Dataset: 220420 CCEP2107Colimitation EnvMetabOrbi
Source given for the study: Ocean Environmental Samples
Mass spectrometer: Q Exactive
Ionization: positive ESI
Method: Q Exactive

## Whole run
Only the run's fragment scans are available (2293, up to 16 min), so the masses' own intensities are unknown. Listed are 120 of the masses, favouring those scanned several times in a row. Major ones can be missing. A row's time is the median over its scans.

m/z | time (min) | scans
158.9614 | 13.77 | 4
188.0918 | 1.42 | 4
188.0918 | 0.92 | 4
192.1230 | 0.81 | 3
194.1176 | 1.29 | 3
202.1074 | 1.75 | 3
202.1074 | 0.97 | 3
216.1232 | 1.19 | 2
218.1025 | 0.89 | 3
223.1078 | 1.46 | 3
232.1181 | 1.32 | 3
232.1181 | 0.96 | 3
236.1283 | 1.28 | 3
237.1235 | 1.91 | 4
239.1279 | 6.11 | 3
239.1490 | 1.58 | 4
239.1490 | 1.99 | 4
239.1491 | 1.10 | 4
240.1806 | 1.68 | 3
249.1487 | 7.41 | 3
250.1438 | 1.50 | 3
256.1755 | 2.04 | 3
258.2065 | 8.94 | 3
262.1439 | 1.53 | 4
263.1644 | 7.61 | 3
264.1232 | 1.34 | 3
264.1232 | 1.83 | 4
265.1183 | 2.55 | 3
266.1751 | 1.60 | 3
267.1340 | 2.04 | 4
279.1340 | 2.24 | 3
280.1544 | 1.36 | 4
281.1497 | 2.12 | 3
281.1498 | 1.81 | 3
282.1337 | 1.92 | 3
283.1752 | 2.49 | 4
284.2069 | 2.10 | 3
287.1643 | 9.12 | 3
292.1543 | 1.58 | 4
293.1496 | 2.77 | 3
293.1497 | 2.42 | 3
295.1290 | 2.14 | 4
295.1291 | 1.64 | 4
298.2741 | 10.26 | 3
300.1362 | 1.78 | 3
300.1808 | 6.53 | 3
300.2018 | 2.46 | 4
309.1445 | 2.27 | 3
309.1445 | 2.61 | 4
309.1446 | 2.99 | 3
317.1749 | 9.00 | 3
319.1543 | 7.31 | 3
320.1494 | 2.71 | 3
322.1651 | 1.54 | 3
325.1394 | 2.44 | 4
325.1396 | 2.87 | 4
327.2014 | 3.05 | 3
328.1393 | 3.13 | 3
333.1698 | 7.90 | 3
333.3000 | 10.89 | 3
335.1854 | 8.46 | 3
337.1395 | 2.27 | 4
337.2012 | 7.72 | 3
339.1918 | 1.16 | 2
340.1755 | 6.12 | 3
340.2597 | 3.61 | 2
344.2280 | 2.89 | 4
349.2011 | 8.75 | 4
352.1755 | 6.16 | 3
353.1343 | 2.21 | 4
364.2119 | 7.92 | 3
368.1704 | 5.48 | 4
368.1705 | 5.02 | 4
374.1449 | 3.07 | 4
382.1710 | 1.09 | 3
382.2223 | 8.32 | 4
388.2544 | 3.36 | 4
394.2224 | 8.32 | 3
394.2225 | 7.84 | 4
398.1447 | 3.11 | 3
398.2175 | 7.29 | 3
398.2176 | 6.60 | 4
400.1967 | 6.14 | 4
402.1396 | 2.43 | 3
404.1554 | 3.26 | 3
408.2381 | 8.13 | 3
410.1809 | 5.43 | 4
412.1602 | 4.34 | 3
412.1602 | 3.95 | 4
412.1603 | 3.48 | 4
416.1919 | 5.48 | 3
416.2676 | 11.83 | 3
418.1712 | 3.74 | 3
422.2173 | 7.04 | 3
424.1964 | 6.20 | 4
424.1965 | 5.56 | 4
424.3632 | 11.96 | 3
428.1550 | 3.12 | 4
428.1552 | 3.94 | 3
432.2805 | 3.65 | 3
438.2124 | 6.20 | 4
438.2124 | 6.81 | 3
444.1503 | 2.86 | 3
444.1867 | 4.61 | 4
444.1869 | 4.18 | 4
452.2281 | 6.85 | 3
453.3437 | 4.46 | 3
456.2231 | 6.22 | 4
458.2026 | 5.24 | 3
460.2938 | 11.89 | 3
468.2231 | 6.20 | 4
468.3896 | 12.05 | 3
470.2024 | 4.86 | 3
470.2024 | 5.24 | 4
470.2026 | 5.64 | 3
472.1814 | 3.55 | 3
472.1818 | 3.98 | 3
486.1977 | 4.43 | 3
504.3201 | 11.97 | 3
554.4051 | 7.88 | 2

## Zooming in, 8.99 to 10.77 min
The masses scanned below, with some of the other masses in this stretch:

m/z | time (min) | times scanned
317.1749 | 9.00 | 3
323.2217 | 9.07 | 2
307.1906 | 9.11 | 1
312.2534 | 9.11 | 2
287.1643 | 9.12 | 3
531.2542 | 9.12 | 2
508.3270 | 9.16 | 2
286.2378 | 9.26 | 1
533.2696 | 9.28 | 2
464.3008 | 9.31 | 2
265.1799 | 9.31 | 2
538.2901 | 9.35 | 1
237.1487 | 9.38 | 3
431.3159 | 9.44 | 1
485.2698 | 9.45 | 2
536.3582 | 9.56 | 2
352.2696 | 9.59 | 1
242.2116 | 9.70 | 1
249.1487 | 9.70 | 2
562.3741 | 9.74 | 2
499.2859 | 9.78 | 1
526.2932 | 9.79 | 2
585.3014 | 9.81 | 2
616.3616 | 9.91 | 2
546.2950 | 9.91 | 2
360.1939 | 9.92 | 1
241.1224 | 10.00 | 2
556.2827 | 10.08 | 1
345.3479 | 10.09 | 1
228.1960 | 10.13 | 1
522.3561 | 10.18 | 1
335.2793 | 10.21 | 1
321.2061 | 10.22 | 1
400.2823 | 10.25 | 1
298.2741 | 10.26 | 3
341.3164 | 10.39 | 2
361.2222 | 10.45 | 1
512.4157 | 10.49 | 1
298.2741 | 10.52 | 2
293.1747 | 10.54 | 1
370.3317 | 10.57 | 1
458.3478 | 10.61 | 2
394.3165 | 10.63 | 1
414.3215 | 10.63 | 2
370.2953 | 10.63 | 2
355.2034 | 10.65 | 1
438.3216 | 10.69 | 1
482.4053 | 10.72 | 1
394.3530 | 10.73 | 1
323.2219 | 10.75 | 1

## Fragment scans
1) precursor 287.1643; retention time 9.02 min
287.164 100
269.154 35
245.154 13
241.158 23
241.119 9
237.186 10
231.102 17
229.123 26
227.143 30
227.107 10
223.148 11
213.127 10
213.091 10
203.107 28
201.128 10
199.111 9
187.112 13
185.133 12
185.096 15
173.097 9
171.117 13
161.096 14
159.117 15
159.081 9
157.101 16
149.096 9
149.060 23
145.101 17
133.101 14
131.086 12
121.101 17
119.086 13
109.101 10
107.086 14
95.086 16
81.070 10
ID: Ion formula C18H23O3+; adduct and structure open. Confidence 1.00.
Assigned peaks: 81.070 C6H9+; 95.086 C7H11+ (C11H12O3 lost); 107.086 C8H11+ (C10H12O3 lost); 109.101 C8H13+ (C10H10O3 lost); 119.086 C9H11+ (C9H12O3 lost); 121.101 C9H13+ (C9H10O3 lost); 131.086 C10H11+ (C8H12O3 lost); 133.101 C10H13+ (C8H10O3 lost); 145.101 C11H13+ (C7H10O3 lost); 149.060 C9H9O2+ (C9H14O lost); 149.096 C10H13O+ (C8H10O2 lost); 157.101 C12H13+ (C6H10O3 lost); 159.081 C11H11O+ (C7H12O2 lost); 159.117 C12H15+ (C6H8O3 lost); 161.096 C11H13O+ (C7H10O2 lost); 171.117 C13H15+ (C5H8O3 lost); 173.097 C12H13O+ (C6H10O2 lost); 185.096 C13H13O+ (C5H10O2 lost); 185.133 C14H17+ (C4H6O3 lost); 187.112 C13H15O+ (C5H8O2 lost); 199.111 C14H15O+ (C4H8O2 lost); 201.128 C14H17O+ (C4H6O2 lost); 203.107 C13H15O2+ (C5H8O lost); 213.091 C14H13O2+ (C4H10O lost); 213.127 C15H17O+ (C3H6O2 lost); 223.148 C17H19+ (CH2O2 + H2O lost); 227.107 C15H15O2+ (C3H8O lost); 227.143 C16H19O+ (C2H4O2 lost); 229.123 C15H17O2+ (C3H6O lost); 231.102 C14H15O3+ (C4H8 lost); 241.158 C17H21O+ (CH2O2 lost); 245.154 C16H21O2+ (C2H2O lost); 269.154 C18H21O2+ (H2O lost); 287.164 C18H23O3+ precursor

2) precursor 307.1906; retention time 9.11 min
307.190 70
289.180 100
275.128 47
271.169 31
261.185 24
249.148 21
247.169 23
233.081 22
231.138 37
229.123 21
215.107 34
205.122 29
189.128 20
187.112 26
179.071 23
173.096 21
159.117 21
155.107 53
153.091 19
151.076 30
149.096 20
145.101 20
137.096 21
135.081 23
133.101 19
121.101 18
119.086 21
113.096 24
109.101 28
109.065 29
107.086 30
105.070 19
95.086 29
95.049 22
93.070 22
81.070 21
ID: Ion formula C18H27O4+; adduct and structure open. Confidence 1.00.
Assigned peaks: 81.070 C6H9+; 93.070 C7H9+; 95.049 C6H7O+; 95.086 C7H11+; 105.070 C8H9+; 107.086 C8H11+; 109.065 C7H9O+ (C11H18O3 lost); 109.101 C8H13+ (C10H14O4 lost); 113.096 C7H13O+ (C11H14O3 lost); 119.086 C9H11+ (C9H16O4 lost); 121.101 C9H13+ (C9H14O4 lost); 133.101 C10H13+ (C8H14O4 lost); 135.081 C9H11O+ (C9H16O3 lost); 137.096 C9H13O+ (C9H14O3 lost); 145.101 C11H13+ (C7H14O4 lost); 149.096 C10H13O+ (C8H14O3 lost); 151.076 C9H11O2+ (C9H16O2 lost); 153.091 C9H13O2+ (C9H14O2 lost); 155.107 C9H15O2+ (C9H12O2 lost); 159.117 C12H15+ (C6H12O4 lost); 173.096 C12H13O+ (C6H14O3 lost); 179.071 C10H11O3+ (C8H16O lost); 187.112 C13H15O+ (C5H12O3 lost); 189.128 C13H17O+ (C5H10O3 lost); 205.122 C13H17O2+ (C5H10O2 lost); 229.123 C15H17O2+; 231.138 C15H19O2+ (C3H8O2 lost); 247.169 C16H23O2+ (C2H4O2 lost); 249.148 C15H21O3+ (C3H6O lost); 261.185 C17H25O2+ (CH2O2 lost); 271.169 C18H23O2+ (2 H2O lost); 289.180 C18H25O3+ (H2O lost); 307.190 C18H27O4+ precursor

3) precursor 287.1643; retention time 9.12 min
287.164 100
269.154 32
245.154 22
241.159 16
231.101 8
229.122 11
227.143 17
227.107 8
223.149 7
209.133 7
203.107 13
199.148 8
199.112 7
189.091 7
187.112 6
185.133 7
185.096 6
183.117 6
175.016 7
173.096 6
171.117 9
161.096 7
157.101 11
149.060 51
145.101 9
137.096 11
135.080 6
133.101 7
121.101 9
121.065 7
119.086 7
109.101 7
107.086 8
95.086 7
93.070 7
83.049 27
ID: Ion formula C18H23O3+; adduct and structure open. Confidence 1.00.
Assigned peaks: 83.049 C5H7O+; 93.070 C7H9+ (C11H14O3 lost); 95.086 C7H11+ (C11H12O3 lost); 107.086 C8H11+ (C10H12O3 lost); 109.101 C8H13+ (C10H10O3 lost); 119.086 C9H11+ (C9H12O3 lost); 121.065 C8H9O+ (C10H14O2 lost); 121.101 C9H13+ (C9H10O3 lost); 133.101 C10H13+ (C8H10O3 lost); 135.080 C9H11O+ (C9H12O2 lost); 137.096 C9H13O+ (C9H10O2 lost); 145.101 C11H13+ (C7H10O3 lost); 149.060 C9H9O2+ (C9H14O lost); 157.101 C12H13+ (C6H10O3 lost); 161.096 C11H13O+ (C7H10O2 lost); 171.117 C13H15+ (C5H8O3 lost); 173.096 C12H13O+ (C6H10O2 lost); 183.117 C14H15+ (C4H8O3 lost); 185.096 C13H13O+ (C5H10O2 lost); 185.133 C14H17+ (C4H6O3 lost); 187.112 C13H15O+ (C5H8O2 lost); 189.091 C12H13O2+ (C6H10O lost); 199.112 C14H15O+ (C4H8O2 lost); 199.148 C15H19+ (C3H4O3 lost); 203.107 C13H15O2+ (C5H8O lost); 209.133 C16H17+ (C2H6O3 lost); 223.149 C17H19+ (CH2O2 + H2O lost); 227.107 C15H15O2+ (C3H8O lost); 227.143 C16H19O+ (C2H4O2 lost); 229.122 C15H17O2+ (C3H6O lost); 231.101 C14H15O3+ (C4H8 lost); 241.159 C17H21O+ (CH2O2 lost); 245.154 C16H21O2+ (C2H2O lost); 269.154 C18H21O2+ (H2O lost); 287.164 C18H23O3+ precursor

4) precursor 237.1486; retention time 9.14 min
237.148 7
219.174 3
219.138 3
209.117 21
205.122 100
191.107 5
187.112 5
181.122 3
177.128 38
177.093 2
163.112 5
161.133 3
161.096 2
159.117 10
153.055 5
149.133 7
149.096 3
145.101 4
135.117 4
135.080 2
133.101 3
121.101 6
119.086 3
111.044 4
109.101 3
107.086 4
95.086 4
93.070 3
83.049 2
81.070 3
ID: Ion formula C14H21O3+; adduct and structure open. Confidence 1.00.
Assigned peaks: 107.086 C8H11+ (C6H10O3 lost); 121.101 C9H13+ (C5H8O3 lost); 145.101 C11H13+ (C3H8O3 lost); 149.133 C11H17+ (C3H4O3 lost); 153.055 C8H9O3+ (C6H12 lost); 159.117 C12H15+ (C2H6O3 lost); 163.112 C11H15O+ (C3H6O2 lost); 177.128 C12H17O+ (C2H4O2 lost); 187.112 C13H15O+; 191.107 C12H15O2+ (C2H6O lost); 205.122 C13H17O2+ (CH4O lost); 209.117 C12H17O3+ (C2H4 lost); 237.148 C14H21O3+ precursor

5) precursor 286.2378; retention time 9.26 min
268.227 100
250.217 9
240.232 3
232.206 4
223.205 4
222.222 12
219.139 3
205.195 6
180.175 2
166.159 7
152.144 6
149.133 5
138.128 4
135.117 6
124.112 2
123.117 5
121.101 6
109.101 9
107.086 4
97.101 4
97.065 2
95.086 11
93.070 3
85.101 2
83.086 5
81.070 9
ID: Tentatively Gly-C14:0, CCCCCCCCCCCCCC(=O)NCC(=O)O or a related isomer (C16H31NO3, [M+H]+). Confidence 0.54.
Assigned peaks: 81.070 C6H9+; 83.086 C6H11+; 95.086 C7H11+ (C9H21NO3 lost); 109.101 C8H13+ (C8H19NO3 lost); 121.101 C9H13+; 123.117 C9H15+ (C7H17NO3 lost); 135.117 C10H15+; 138.128 C9H16N+ (C7H16O3 lost); 149.133 C11H17+; 152.144 C10H18N+ (C6H14O3 lost); 166.159 C11H20N+ (C5H12O3 lost); 205.195 C15H25+; 222.222 C15H28N+ (CH2O2 + H2O lost); 250.217 C16H28NO+ (2 H2O lost); 268.227 C16H30NO2+ (H2O lost)

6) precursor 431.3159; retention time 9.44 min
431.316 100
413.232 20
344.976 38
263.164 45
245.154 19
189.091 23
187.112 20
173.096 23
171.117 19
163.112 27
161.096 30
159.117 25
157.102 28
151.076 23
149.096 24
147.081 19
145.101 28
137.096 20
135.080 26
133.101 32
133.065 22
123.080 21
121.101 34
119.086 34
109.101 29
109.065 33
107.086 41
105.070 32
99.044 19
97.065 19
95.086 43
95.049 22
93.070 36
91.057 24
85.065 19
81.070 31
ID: C27H43O4+; most likely C27H42O4 as [M+H]+. No structure assigned. Confidence 0.77.
Chance of each structure for C27H42O4 [M+H]+: CCCCC(C)=CC1CC=CC=CCC(C)C=C(C)C(OC)CC=CC(O)CC(=O)O1 0.06; Ophiobolin Z, COC1OC2(OC)CC(C)(O)C3CC4(C)CCC(C(C)C=CC=C(C)C)C4CC=C1C32 0.04; 3beta-hydroxycholest-5-en-7-one-26-oate, CC(CCCC(C)C1CCC2C3C(=O)C=C4CC(O)CCC4(C)C3CCC12C)C(=O)O 0.03; not listed 0.87
Assigned peaks: 81.070 C6H9+; 85.065 C5H9O+; 93.070 C7H9+; 95.049 C6H7O+; 95.086 C7H11+; 97.065 C6H9O+; 99.044 C5H7O2+; 105.070 C8H9+; 107.086 C8H11+; 109.065 C7H9O+; 109.101 C8H13+; 119.086 C9H11+; 121.101 C9H13+; 123.080 C8H11O+; 133.065 C9H9O+; 133.101 C10H13+; 135.080 C9H11O+; 137.096 C9H13O+; 145.101 C11H13+; 147.081 C10H11O+; 149.096 C10H13O+; 151.076 C9H11O2+; 157.102 C12H13+; 159.117 C12H15+; 161.096 C11H13O+; 163.112 C11H15O+; 171.117 C13H15+; 173.096 C12H13O+; 187.112 C13H15O+; 189.091 C12H13O2+; 245.154 C16H21O2+ (C11H22O2 lost); 263.164 C16H23O3+ (C11H20O lost); 431.316 C27H43O4+ precursor

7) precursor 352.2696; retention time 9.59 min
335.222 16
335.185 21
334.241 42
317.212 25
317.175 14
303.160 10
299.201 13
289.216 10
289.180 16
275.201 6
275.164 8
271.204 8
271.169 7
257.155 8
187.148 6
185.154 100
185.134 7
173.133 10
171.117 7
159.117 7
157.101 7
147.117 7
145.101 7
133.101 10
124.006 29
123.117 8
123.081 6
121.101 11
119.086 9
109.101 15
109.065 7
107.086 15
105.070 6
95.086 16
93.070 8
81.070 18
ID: Ion formula C17H38NO6+; adduct and structure open.

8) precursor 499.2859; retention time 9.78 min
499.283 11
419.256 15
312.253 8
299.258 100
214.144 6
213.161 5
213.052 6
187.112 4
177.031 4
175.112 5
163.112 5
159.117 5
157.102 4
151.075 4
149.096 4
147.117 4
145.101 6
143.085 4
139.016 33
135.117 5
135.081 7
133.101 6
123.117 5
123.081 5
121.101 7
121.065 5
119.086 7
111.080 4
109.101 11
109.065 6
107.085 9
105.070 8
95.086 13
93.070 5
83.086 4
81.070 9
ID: Low-mass fragments fit 145.101 C11H13+, 135.081 C9H11O+, 133.101 C10H13+, 121.101 C9H13+, 119.086 C9H11+, 109.101 C8H13+, 109.065 C7H9O+, 107.085 C8H11+, 105.070 C8H9+, 95.086 C7H11+, 81.070 C6H9+.

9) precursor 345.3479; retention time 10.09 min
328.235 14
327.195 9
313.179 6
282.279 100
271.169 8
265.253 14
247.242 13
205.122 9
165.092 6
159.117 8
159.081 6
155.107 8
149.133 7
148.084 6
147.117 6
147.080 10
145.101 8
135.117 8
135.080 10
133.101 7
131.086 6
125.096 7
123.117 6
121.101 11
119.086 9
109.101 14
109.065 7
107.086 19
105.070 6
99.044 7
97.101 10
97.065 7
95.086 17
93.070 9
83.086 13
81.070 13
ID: Low-mass fragments fit 145.101 C11H13+, 135.117 C10H15+, 135.080 C9H11O+, 133.101 C10H13+, 131.086 C10H11+, 125.096 C8H13O+, 123.117 C9H15+, 121.101 C9H13+, 119.086 C9H11+, 109.101 C8H13+, 109.065 C7H9O+, 107.086 C8H11+, 105.070 C8H9+, 99.044 C5H7O2+, 97.101 C7H13+, 97.065 C6H9O+, 95.086 C7H11+, 93.070 C7H9+, 83.086 C6H11+, 81.070 C6H9+. Tentative formulas, best first: C20H45N2O2+ 0.29.

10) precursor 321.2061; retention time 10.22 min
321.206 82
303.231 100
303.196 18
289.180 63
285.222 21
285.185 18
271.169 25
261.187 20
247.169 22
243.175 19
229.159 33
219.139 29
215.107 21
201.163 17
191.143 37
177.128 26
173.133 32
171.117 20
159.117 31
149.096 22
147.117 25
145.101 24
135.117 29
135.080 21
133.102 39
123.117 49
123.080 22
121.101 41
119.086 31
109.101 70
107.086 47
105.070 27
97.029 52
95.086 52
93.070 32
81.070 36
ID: Ion formula C19H29O4+; adduct and structure open. Confidence 1.00.
Assigned peaks: 81.070 C6H9+; 93.070 C7H9+; 95.086 C7H11+; 97.029 C5H5O2+; 105.070 C8H9+; 107.086 C8H11+; 109.101 C8H13+; 119.086 C9H11+; 121.101 C9H13+; 123.080 C8H11O+ (C11H18O3 lost); 123.117 C9H15+ (C10H14O4 lost); 133.102 C10H13+ (C9H16O4 lost); 135.080 C9H11O+ (C10H18O3 lost); 135.117 C10H15+ (C9H14O4 lost); 145.101 C11H13+ (C8H16O4 lost); 147.117 C11H15+ (C8H14O4 lost); 149.096 C10H13O+ (C9H16O3 lost); 159.117 C12H15+ (C7H14O4 lost); 171.117 C13H15+ (C6H14O4 lost); 173.133 C13H17+ (C6H12O4 lost); 177.128 C12H17O+ (C7H12O3 lost); 191.143 C13H19O+ (C6H10O3 lost); 201.163 C15H21+ (C4H8O4 lost); 219.139 C14H19O2+ (C5H10O2 lost); 229.159 C16H21O+ (C3H8O3 lost); 243.175 C17H23O+ (C2H6O3 lost); 247.169 C16H23O2+ (C3H6O2 lost); 271.169 C18H23O2+; 285.185 C19H25O2+ (2 H2O lost); 289.180 C18H25O3+ (CH4O lost); 303.196 C19H27O3+ (H2O lost); 321.206 C19H29O4+ precursor

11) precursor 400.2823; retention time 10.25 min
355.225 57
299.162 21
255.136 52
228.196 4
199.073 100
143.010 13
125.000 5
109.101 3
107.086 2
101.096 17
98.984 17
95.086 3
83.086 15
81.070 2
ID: Best ion formula, uncertain: C18H43NO6P+. Confidence 0.53.
Assigned peaks: 83.086 C6H11+; 98.984 H4O4P+; 101.096 C6H13O+; 125.000 C2H6O4P+; 143.010 C2H8O5P+; 199.073 C6H16O5P+; 255.136 C10H24O5P+ (C8H19NO lost); 299.162 C12H28O6P+ (C6H15N lost); 355.225 C16H36O6P+ (C2H7N lost)

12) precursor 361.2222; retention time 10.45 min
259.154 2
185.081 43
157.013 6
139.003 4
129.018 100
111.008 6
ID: Putatively Tributyl citrate (C18H32O7, [M+H]+): CCCCOC(=O)CC(O)(CC(=O)OCCCC)C(=O)OCCCC. Belongs to Carboxylic acids and derivatives.
Assigned peaks: 111.008 C5H3O3+; 129.018 C5H5O4+; 157.013 C6H5O5+; 185.081 C9H13O4+ (C9H20O3 lost)

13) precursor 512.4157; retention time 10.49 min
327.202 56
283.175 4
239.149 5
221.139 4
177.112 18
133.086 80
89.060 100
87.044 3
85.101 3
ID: C26H58NO8+; most likely C26H54O8 as [M+NH4]+. No structure assigned. Confidence 0.96. Likely class: Organooxygen compounds.
Assigned peaks: 89.060 C4H9O2+; 133.086 C6H13O3+; 177.112 C8H17O4+; 221.139 C10H21O5+; 239.149 C10H23O6+; 283.175 C12H27O7+; 327.202 C14H31O8+ (C12H27N lost)

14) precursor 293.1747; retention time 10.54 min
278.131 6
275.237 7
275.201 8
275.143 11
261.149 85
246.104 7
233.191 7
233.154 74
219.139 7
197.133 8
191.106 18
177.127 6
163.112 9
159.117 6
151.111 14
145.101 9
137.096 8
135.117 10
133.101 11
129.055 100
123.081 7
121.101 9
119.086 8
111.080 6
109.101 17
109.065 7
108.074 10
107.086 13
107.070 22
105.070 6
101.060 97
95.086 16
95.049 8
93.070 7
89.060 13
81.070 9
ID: C17H25O4+; most likely C17H24O4 as [M+H]+. No structure assigned. Confidence 0.95.
Chance of each structure for C17H24O4 [M+H]+: COC(=O)CCCC(=O)c1cc(C(C)C)c(OC)cc1C 0.11; methyl 5-(4-ethoxy-2,3,6-trimethylphenyl)-5-oxopentanoate, CCOc1cc(C)c(C(=O)CCCC(=O)OC)c(C)c1C 0.06; not listed 0.83
Assigned peaks: 81.070 C6H9+; 93.070 C7H9+; 95.049 C6H7O+ (C11H18O3 lost); 95.086 C7H11+ (C10H14O4 lost); 101.060 C5H9O2+ (C12H16O2 lost); 105.070 C8H9+ (C9H16O4 lost); 107.070 C4H11O3+ (C13H14O lost); 107.086 C8H11+ (C9H14O4 lost); 109.065 C7H9O+ (C10H16O3 lost); 109.101 C8H13+ (C9H12O4 lost); 111.080 C7H11O+ (C10H14O3 lost); 119.086 C9H11+ (C8H14O4 lost); 121.101 C9H13+ (C8H12O4 lost); 123.081 C8H11O+ (C9H14O3 lost); 129.055 C6H9O3+ (C11H16O lost); 133.101 C10H13+ (C7H12O4 lost); 135.117 C10H15+ (C7H10O4 lost); 137.096 C9H13O+ (C8H12O3 lost); 145.101 C11H13+ (C6H12O4 lost); 151.111 C10H15O+ (C7H10O3 lost); 159.117 C12H15+ (C5H10O4 lost); 163.112 C11H15O+ (C6H10O3 lost); 177.127 C12H17O+ (C5H8O3 lost); 191.106 C12H15O2+ (C5H10O2 lost); 197.133 C15H17+; 219.139 C14H19O2+ (C3H6O2 lost); 233.154 C15H21O2+ (C2H4O2 lost); 261.149 C16H21O3+ (CH4O lost)

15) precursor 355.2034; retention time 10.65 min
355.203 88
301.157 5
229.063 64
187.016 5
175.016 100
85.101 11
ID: C19H32O4P+; most likely C19H31O4P as [M+H]+. No structure assigned. Confidence 0.93. Likely class: Organic phosphoric acids and derivatives.
Assigned peaks: 85.101 C6H13+; 175.016 C6H8O4P+ (C13H24 lost); 187.016 C7H8O4P+ (C12H24 lost); 229.063 C10H14O4P+ (C9H18 lost); 301.157 C15H26O4P+ (C4H6 lost); 355.203 C19H32O4P+ precursor

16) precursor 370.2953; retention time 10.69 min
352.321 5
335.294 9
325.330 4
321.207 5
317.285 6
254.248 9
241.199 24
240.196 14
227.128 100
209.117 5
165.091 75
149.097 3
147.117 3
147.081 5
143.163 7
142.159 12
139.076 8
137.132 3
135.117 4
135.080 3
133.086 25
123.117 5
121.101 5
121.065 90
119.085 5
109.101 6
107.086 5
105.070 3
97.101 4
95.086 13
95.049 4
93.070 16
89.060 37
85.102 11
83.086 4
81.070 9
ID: Ion formula C21H40NO4+; adduct and structure open. Confidence 1.00. Likely class: Phenol ethers.
Assigned peaks: 81.070 C6H9+; 83.086 C6H11+; 85.102 C6H13+; 93.070 C7H9+; 95.049 C6H7O+; 95.086 C7H11+; 107.086 C8H11+; 109.101 C8H13+; 119.085 C9H11+; 121.065 C8H9O+; 121.101 C9H13+; 123.117 C9H15+; 139.076 C8H11O2+; 147.081 C10H11O+; 165.091 C10H13O2+; 227.128 C12H19O4+ (C9H21N lost); 240.196 C14H26NO2+ (C7H14O2 lost); 254.248 C16H32NO+ (C5H8O3 lost)

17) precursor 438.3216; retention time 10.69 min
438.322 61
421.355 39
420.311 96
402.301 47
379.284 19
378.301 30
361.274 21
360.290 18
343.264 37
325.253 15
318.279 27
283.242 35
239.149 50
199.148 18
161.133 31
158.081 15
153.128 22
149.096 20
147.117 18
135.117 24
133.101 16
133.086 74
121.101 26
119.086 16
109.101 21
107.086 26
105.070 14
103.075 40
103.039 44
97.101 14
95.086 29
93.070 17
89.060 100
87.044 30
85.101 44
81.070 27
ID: Ion formula C25H44NO5+; adduct and structure open. Confidence 0.97.
Assigned peaks: 81.070 C6H9+; 85.101 C6H13+; 87.044 C4H7O2+; 93.070 C7H9+; 95.086 C7H11+; 97.101 C7H13+; 103.039 C4H7O3+; 103.075 C5H11O2+; 105.070 C8H9+; 107.086 C8H11+; 109.101 C8H13+; 119.086 C9H11+; 121.101 C9H13+; 133.101 C10H13+; 135.117 C10H15+; 147.117 C11H15+; 149.096 C10H13O+; 153.128 C10H17O+; 158.081 C7H12NO3+; 161.133 C12H17+; 199.148 C15H19+; 318.279 C21H36NO+ (C4H8O4 lost); 325.253 C23H33O+; 343.264 C23H35O2+; 360.290 C23H38NO2+ (C2H6O3 lost); 361.274 C23H37O3+ (C2H7NO2 lost); 378.301 C23H40NO3+ (C2H4O2 lost); 379.284 C23H39O4+ (C2H5NO lost); 402.301 C25H40NO3+ (2 H2O lost); 420.311 C25H42NO4+ (H2O lost); 438.322 C25H44NO5+ precursor

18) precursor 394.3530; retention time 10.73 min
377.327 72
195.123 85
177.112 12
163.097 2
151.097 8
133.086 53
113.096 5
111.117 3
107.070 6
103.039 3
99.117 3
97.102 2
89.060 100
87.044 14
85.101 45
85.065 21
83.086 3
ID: C21H48NO5+; most likely C21H44O5 as [M+NH4]+. No structure assigned. Confidence 0.99. Likely class: Organooxygen compounds.
Chance of each structure for C21H44O5 [M+NH4]+: 2-[2-[2-(2-tridecoxyethoxy)ethoxy]ethoxy]ethanol, CCCCCCCCCCCCCOCCOCCOCCOCCO 0.39; 2-[2-[2-[2-(11-methyldodecoxy)ethoxy]ethoxy]ethoxy]ethanol, CC(C)CCCCCCCCCCOCCOCCOCCOCCO 0.11; CCCCCCCCCC(C)CCOCCOCCOCCOCCO (in silico) 0.03; not listed 0.47
Assigned peaks: 85.065 C5H9O+; 85.101 C6H13+; 87.044 C4H7O2+; 107.070 C4H11O3+; 113.096 C7H13O+; 151.097 C6H15O4+; 195.123 C8H19O5+ (C13H29N lost); 377.327 C21H45O5+ (NH3 lost)

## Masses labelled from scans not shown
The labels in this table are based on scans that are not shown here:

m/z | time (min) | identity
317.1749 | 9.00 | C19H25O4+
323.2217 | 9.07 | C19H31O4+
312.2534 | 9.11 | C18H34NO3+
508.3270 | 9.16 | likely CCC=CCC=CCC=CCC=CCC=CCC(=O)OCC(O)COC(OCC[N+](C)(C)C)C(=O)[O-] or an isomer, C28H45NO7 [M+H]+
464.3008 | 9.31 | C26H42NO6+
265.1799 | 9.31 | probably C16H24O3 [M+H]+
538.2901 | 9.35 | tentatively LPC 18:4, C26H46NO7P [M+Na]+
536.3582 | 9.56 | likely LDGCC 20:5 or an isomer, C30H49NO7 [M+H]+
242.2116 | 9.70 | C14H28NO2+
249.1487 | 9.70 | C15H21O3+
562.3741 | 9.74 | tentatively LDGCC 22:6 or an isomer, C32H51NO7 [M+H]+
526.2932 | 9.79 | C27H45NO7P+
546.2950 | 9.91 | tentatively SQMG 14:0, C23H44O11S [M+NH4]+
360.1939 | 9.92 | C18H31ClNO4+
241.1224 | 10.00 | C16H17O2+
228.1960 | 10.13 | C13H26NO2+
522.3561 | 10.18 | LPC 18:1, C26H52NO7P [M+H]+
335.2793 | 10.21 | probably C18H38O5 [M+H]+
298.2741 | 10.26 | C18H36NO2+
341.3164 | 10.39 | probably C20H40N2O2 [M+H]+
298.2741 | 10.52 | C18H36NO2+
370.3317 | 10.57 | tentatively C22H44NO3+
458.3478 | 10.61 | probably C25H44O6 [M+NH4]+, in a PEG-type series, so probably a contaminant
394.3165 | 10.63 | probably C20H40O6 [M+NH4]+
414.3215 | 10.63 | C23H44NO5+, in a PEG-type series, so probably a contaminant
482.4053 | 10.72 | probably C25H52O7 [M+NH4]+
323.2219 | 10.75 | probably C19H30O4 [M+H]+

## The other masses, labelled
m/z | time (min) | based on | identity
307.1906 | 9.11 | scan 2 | C18H27O4+
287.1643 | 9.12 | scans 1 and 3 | C18H23O3+
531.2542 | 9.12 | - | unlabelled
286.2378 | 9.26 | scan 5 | tentatively Gly-C14:0 or an isomer, C16H31NO3 [M+H]+
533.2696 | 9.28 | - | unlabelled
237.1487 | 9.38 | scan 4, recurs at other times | C14H21O3+ (perhaps background, or a peak's tail)
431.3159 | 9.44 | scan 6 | probably C27H42O4 [M+H]+
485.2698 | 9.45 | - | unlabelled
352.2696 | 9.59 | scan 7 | probably C17H38NO6+
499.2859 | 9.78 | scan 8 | unlabelled
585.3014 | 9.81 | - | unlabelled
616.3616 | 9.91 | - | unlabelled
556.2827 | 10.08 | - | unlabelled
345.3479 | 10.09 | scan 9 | unlabelled
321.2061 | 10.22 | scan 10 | C19H29O4+
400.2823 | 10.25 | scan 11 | tentatively C18H43NO6P+
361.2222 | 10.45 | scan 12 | putatively Tributyl citrate, C18H32O7 [M+H]+, usually a lab contaminant
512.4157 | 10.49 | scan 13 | probably C26H54O8 [M+NH4]+
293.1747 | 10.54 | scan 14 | probably C17H24O4 [M+H]+
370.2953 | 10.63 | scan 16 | C21H40NO4+, in a PEG-type series, so probably a contaminant
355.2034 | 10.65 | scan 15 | probably C19H31O4P [M+H]+
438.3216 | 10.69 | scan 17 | C25H44NO5+
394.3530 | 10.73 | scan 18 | probably C21H44O5 [M+NH4]+